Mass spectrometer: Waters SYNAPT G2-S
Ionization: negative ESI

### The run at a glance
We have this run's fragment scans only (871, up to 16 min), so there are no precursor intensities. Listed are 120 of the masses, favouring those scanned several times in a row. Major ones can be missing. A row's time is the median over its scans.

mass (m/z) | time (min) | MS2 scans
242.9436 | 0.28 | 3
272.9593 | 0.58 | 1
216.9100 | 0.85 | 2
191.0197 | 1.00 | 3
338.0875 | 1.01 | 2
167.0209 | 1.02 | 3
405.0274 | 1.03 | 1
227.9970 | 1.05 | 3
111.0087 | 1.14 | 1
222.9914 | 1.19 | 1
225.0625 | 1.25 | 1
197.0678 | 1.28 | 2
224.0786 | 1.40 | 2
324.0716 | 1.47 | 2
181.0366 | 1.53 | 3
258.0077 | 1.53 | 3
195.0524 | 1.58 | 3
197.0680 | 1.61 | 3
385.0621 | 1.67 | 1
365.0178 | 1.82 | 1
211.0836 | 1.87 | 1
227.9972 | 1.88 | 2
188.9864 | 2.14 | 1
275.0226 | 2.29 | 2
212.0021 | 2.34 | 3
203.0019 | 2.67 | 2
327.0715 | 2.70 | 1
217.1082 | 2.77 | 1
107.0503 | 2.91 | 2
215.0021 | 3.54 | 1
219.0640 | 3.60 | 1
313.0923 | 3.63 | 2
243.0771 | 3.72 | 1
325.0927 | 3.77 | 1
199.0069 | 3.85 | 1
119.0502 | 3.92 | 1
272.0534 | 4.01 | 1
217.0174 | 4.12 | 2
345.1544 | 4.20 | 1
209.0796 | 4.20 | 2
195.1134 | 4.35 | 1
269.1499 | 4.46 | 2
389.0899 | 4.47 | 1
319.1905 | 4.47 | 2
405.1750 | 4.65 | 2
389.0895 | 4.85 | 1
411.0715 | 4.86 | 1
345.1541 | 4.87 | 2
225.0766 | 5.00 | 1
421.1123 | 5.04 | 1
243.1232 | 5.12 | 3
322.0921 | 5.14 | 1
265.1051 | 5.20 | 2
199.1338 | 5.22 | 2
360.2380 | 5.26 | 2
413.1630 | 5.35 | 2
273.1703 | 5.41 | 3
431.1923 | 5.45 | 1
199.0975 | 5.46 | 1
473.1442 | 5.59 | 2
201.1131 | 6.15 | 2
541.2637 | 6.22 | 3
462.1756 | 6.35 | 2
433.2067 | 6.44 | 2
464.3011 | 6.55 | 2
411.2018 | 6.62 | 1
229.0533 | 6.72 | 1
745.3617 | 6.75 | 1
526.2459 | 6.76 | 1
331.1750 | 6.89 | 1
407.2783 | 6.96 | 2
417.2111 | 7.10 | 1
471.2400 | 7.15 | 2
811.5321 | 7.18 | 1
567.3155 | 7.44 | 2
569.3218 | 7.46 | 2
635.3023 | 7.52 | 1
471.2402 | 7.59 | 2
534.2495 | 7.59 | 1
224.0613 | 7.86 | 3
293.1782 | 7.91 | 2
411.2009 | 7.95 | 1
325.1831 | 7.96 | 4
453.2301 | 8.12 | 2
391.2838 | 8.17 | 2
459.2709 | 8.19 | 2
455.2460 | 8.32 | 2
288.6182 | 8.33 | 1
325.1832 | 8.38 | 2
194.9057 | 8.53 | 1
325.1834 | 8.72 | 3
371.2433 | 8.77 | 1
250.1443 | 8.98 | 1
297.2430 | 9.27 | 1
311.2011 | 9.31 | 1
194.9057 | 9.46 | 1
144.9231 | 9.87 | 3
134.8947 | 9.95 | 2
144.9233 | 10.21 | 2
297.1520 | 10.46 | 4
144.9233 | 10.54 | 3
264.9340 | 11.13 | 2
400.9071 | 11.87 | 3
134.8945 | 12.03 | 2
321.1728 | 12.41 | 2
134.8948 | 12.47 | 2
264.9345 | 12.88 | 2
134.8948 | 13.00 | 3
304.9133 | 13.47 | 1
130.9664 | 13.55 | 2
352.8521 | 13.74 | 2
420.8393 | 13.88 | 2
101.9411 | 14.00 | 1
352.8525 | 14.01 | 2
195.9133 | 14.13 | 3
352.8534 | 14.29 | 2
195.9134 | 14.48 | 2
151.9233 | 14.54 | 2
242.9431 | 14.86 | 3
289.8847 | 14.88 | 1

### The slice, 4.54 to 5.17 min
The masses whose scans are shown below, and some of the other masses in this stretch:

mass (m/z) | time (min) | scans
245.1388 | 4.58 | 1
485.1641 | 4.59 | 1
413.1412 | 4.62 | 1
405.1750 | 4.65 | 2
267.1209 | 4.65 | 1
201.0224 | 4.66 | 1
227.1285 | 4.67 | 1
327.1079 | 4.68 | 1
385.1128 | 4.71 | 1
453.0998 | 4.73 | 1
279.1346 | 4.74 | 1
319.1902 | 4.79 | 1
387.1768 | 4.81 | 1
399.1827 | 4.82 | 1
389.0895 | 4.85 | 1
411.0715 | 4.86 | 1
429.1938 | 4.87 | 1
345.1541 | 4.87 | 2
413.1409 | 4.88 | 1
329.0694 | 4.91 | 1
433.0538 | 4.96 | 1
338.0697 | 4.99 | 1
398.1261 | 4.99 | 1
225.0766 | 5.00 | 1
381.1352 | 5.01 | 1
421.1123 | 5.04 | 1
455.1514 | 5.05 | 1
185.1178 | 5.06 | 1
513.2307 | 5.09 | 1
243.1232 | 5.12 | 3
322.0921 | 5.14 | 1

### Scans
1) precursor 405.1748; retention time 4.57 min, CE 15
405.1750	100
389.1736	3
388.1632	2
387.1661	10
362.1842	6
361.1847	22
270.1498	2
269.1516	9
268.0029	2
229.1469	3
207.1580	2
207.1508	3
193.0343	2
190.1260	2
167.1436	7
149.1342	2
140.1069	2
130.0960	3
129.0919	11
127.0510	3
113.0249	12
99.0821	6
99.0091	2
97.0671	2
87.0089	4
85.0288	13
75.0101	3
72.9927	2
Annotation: Assigned product ions: 361.1847 C17H29O8-, 129.0919 C7H13O2-, 113.0249 C5H5O3-, 85.0288 C4H5O2-. Best ion formula, uncertain: C18H29O10-.

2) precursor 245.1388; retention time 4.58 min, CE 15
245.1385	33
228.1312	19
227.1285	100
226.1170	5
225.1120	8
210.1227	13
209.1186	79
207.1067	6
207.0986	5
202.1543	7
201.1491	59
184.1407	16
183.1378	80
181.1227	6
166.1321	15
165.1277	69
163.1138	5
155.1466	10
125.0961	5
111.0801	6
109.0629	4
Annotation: Assigned product ions: 227.1285 C12H19O4-, 209.1186 C12H17O3-, 183.1378 C11H19O2-, 165.1277 C11H17O-. Likely formula C12H22O5 ([M-H]-, ion C12H21O5-).
Structure candidates for C12H22O5 [M-H]-, most likely first:
  5-hydroxydodecanedioic acid, O=C(O)CCCCCCC(O)CCCC(=O)O 0.20
  6-hydroxydodecanedioic acid, O=C(O)CCCCCC(O)CCCCC(=O)O 0.16
  4-hydroxydodecanedioic acid, O=C(O)CCCCCCCC(O)CCC(=O)O (in silico) 0.06
  not listed 0.58

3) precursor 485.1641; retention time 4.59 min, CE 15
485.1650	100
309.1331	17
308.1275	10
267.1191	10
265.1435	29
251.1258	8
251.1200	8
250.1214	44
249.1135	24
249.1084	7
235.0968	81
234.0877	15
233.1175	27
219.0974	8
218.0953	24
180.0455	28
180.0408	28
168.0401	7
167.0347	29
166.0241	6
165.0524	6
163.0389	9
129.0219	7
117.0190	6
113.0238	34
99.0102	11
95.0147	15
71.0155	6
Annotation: Fragment formulas: 235.0968 C13H15O4-, 113.0238 C5H5O3-. Likely formula C22H30O12 ([M-H]-, ion C22H29O12-).

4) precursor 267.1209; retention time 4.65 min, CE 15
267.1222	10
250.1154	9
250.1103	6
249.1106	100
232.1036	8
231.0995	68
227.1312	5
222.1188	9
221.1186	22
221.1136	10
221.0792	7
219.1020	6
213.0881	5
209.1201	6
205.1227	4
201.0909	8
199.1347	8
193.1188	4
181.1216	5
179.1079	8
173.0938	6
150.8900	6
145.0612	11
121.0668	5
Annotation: Comes out with scan 2, and together they fit one molecule, C12H22O5, as [M-H]- there and [M+Na-2H]- here. That would make the ion C12H20NaO5-.

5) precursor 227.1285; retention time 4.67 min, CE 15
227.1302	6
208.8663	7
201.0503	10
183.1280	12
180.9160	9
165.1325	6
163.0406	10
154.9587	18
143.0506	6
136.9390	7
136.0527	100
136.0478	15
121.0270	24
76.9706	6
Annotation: Best ion formula, uncertain: C12H19O4-.

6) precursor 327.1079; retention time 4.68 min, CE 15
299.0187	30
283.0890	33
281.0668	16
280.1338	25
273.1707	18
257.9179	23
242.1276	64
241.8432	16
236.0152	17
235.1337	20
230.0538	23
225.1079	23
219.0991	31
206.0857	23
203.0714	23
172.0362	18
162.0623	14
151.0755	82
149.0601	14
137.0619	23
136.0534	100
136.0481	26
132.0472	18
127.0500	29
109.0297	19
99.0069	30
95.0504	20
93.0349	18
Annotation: Assigned product ions: 203.0714 C12H11O3-, 151.0755 C9H11O2-, 137.0619 C8H9O2-, 95.0504 C6H7O-. Best ion formula, uncertain: C15H19O8-. Much of the strong signal is not assigned to this ion.

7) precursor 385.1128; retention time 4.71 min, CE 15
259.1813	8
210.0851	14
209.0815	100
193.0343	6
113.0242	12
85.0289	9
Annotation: Assigned product ions: 193.0343 C6H9O7-, 113.0242 C5H5O3-, 85.0289 C4H5O2-. Best ion formula, uncertain: C13H17N6O8-.

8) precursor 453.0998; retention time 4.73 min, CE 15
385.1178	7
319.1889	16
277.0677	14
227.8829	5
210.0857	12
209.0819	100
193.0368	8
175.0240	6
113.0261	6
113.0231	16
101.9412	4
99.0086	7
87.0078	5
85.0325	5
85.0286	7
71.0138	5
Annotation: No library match. Formula candidates: C14H22N4O11P- 0.10. Losses from the precursor: C6H8O6 to 277.0677.

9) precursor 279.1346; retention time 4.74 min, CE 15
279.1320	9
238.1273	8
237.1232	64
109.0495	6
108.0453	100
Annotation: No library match. Formula candidates: C14H19N2O4- 0.85. Top candidate: [M-H]- of C14H20N2O4. Losses from the precursor: C2H2O to 237.1232.

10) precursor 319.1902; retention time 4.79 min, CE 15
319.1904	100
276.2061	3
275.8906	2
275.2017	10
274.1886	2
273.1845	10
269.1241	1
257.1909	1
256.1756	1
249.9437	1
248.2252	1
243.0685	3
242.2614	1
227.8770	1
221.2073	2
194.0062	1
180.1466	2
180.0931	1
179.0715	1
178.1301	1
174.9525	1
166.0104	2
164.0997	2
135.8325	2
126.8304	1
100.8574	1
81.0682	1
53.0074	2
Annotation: Best ion formula, uncertain: C19H27O4-.

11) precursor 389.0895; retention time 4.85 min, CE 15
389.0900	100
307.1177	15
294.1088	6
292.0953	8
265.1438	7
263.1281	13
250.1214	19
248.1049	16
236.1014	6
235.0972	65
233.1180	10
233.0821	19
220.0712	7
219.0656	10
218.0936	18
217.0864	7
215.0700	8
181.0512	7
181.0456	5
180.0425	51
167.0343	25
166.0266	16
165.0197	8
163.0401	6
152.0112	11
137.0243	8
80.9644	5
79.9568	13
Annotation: Peaks explained: 307.1177 C16H19O6-, 263.1281 C15H19O4-, 235.0972 C13H15O4-, 233.1180 C14H17O3-, 233.0821 C13H13O4-, 167.0343 C8H7O4-. Likely formula C16H22O9S ([M-H]-, ion C16H21O9S-).
Structure candidates for C16H22O9S [M-H]-, most likely first:
  COc1c(O)c(C)c(CC=C(C)CCC(=O)O)c(OS(=O)(=O)O)c1OC 0.10
  not listed 0.90

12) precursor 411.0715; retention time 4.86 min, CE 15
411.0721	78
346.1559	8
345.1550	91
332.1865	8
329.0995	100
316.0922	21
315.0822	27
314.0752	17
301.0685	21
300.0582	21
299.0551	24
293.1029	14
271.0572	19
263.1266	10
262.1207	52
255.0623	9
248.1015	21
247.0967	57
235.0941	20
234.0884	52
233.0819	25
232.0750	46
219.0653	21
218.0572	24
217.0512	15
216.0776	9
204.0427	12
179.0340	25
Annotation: Elutes with scan 11, and together they fit one molecule, C16H22O9S, as [M-H]- there and [M+Na-2H]- here. So this ion is probably C16H20NaO9S-.

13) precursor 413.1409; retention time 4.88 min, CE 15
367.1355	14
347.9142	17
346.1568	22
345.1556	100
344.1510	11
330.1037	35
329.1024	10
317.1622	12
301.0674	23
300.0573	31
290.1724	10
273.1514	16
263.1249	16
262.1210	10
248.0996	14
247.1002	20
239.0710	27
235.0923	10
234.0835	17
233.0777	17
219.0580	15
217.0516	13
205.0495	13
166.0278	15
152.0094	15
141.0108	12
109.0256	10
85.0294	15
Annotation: Best ion formula, uncertain: C17H26NaO10-. Another ion of the same compound would help confirm this.

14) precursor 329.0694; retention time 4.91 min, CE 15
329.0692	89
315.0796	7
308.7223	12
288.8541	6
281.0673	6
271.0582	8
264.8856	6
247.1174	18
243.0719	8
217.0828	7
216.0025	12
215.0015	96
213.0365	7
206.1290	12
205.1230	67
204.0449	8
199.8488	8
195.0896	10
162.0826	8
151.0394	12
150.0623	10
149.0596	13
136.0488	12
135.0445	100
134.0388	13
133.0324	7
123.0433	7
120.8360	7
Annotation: Likely formula C14H18O7S ([M-H]-, ion C14H17O7S-). A better scan would help confirm this.
Structure candidates for C14H18O7S [M-H]-, most likely first:
  delta-CEHC sulfate, Cc1cc(OS(=O)(=O)O)cc2c1OC(C)(CCC(=O)O)CC2 0.34
  not listed 0.66

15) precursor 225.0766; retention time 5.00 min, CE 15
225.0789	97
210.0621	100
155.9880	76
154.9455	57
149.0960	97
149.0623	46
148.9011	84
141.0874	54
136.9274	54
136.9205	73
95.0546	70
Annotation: Best ion formula, uncertain: C11H13O5-. A better scan would help confirm this. Much of the strong signal is not assigned to this ion.

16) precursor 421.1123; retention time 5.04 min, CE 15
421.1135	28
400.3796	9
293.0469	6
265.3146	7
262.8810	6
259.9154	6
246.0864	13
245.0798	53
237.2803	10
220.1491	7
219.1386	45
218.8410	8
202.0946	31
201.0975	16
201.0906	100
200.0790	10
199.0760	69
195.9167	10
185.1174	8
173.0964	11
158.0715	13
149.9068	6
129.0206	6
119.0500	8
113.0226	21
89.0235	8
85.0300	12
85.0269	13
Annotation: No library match. Formula candidates: C14H22N4O9P- 0.24. Losses from the precursor: C6H8O6 to 245.0798.

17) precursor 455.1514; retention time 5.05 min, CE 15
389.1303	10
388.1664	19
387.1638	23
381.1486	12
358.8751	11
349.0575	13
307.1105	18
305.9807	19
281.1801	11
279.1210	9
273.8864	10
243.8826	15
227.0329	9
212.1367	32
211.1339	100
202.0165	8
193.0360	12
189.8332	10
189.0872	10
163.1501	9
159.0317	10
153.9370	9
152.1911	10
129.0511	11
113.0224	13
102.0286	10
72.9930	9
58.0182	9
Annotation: Best ion formula, uncertain: C19H28NaO11-. Another ion of the same compound would help confirm this. Much of the strong signal is not assigned to this ion.

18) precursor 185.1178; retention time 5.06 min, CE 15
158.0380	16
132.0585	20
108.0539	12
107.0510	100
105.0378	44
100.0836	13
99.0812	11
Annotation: Assigned ions: 107.0510 C7H7O-, 99.0812 C6H11O-. Composition C10H17O3-; not identified further.

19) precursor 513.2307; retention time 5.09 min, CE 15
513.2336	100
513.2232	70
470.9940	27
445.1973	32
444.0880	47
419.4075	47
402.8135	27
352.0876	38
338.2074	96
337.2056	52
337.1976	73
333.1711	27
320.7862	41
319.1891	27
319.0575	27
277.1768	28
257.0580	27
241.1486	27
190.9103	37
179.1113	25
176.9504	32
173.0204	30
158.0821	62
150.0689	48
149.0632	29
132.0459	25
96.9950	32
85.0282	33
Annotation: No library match. No formula scored well. Losses from the precursor: C6H8O6 to 337.1976.

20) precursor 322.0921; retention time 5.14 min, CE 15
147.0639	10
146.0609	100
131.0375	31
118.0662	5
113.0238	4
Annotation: Assigned ions: 146.0609 C9H8NO-, 118.0662 C8H8N-, 113.0238 C5H5O3-. Likely formula C15H17NO7 ([M-H]-, ion C15H16NO7-).

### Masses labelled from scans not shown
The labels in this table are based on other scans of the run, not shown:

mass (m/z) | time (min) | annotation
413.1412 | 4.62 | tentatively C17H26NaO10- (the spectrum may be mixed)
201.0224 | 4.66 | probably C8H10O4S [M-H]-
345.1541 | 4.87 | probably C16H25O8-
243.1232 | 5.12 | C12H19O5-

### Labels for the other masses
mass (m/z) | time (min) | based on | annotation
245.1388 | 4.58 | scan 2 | probably C12H22O5 [M-H]-
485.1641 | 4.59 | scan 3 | probably C22H30O12 [M-H]-
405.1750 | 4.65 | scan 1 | tentatively C18H29O10-
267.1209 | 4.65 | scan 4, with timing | probably [M+Na-2H]- of the molecule that gives 245.1388 (C12H22O5)
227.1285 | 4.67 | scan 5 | tentatively C12H19O4-
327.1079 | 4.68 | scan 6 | tentatively C15H19O8- (the spectrum may be mixed)
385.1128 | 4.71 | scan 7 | tentatively C13H17N6O8-
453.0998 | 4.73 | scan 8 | no label
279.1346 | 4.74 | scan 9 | no label
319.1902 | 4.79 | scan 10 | tentatively C19H27O4-
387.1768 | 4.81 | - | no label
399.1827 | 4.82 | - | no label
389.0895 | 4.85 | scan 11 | probably C16H22O9S [M-H]-
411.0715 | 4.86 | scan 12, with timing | probably [M-H+CH3COONa]- of the molecule that gives 329.0694 (C14H18O7S)
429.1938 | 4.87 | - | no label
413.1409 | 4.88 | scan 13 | tentatively C17H26NaO10-
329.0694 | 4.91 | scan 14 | probably C14H18O7S [M-H]-
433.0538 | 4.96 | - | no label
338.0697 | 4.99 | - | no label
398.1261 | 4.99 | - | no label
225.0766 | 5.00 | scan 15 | tentatively C11H13O5- (the spectrum may be mixed)
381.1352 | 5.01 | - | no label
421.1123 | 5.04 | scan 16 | no label
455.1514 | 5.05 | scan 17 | tentatively C19H28NaO11- (the spectrum may be mixed)
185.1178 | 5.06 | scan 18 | C10H17O3-
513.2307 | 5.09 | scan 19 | no label
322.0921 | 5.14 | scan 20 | probably C15H17NO7 [M-H]-

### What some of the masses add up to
- At 4.58 min, 2 masses probably come from one molecule, C12H22O5: 245.1388 [M-H]- and 267.1209 [M+Na-2H]-.
- At 4.91 min, 2 masses probably come from one molecule, C14H18O7S: 329.0694 [M-H]- and 411.0715 [M-H+CH3COONa]-.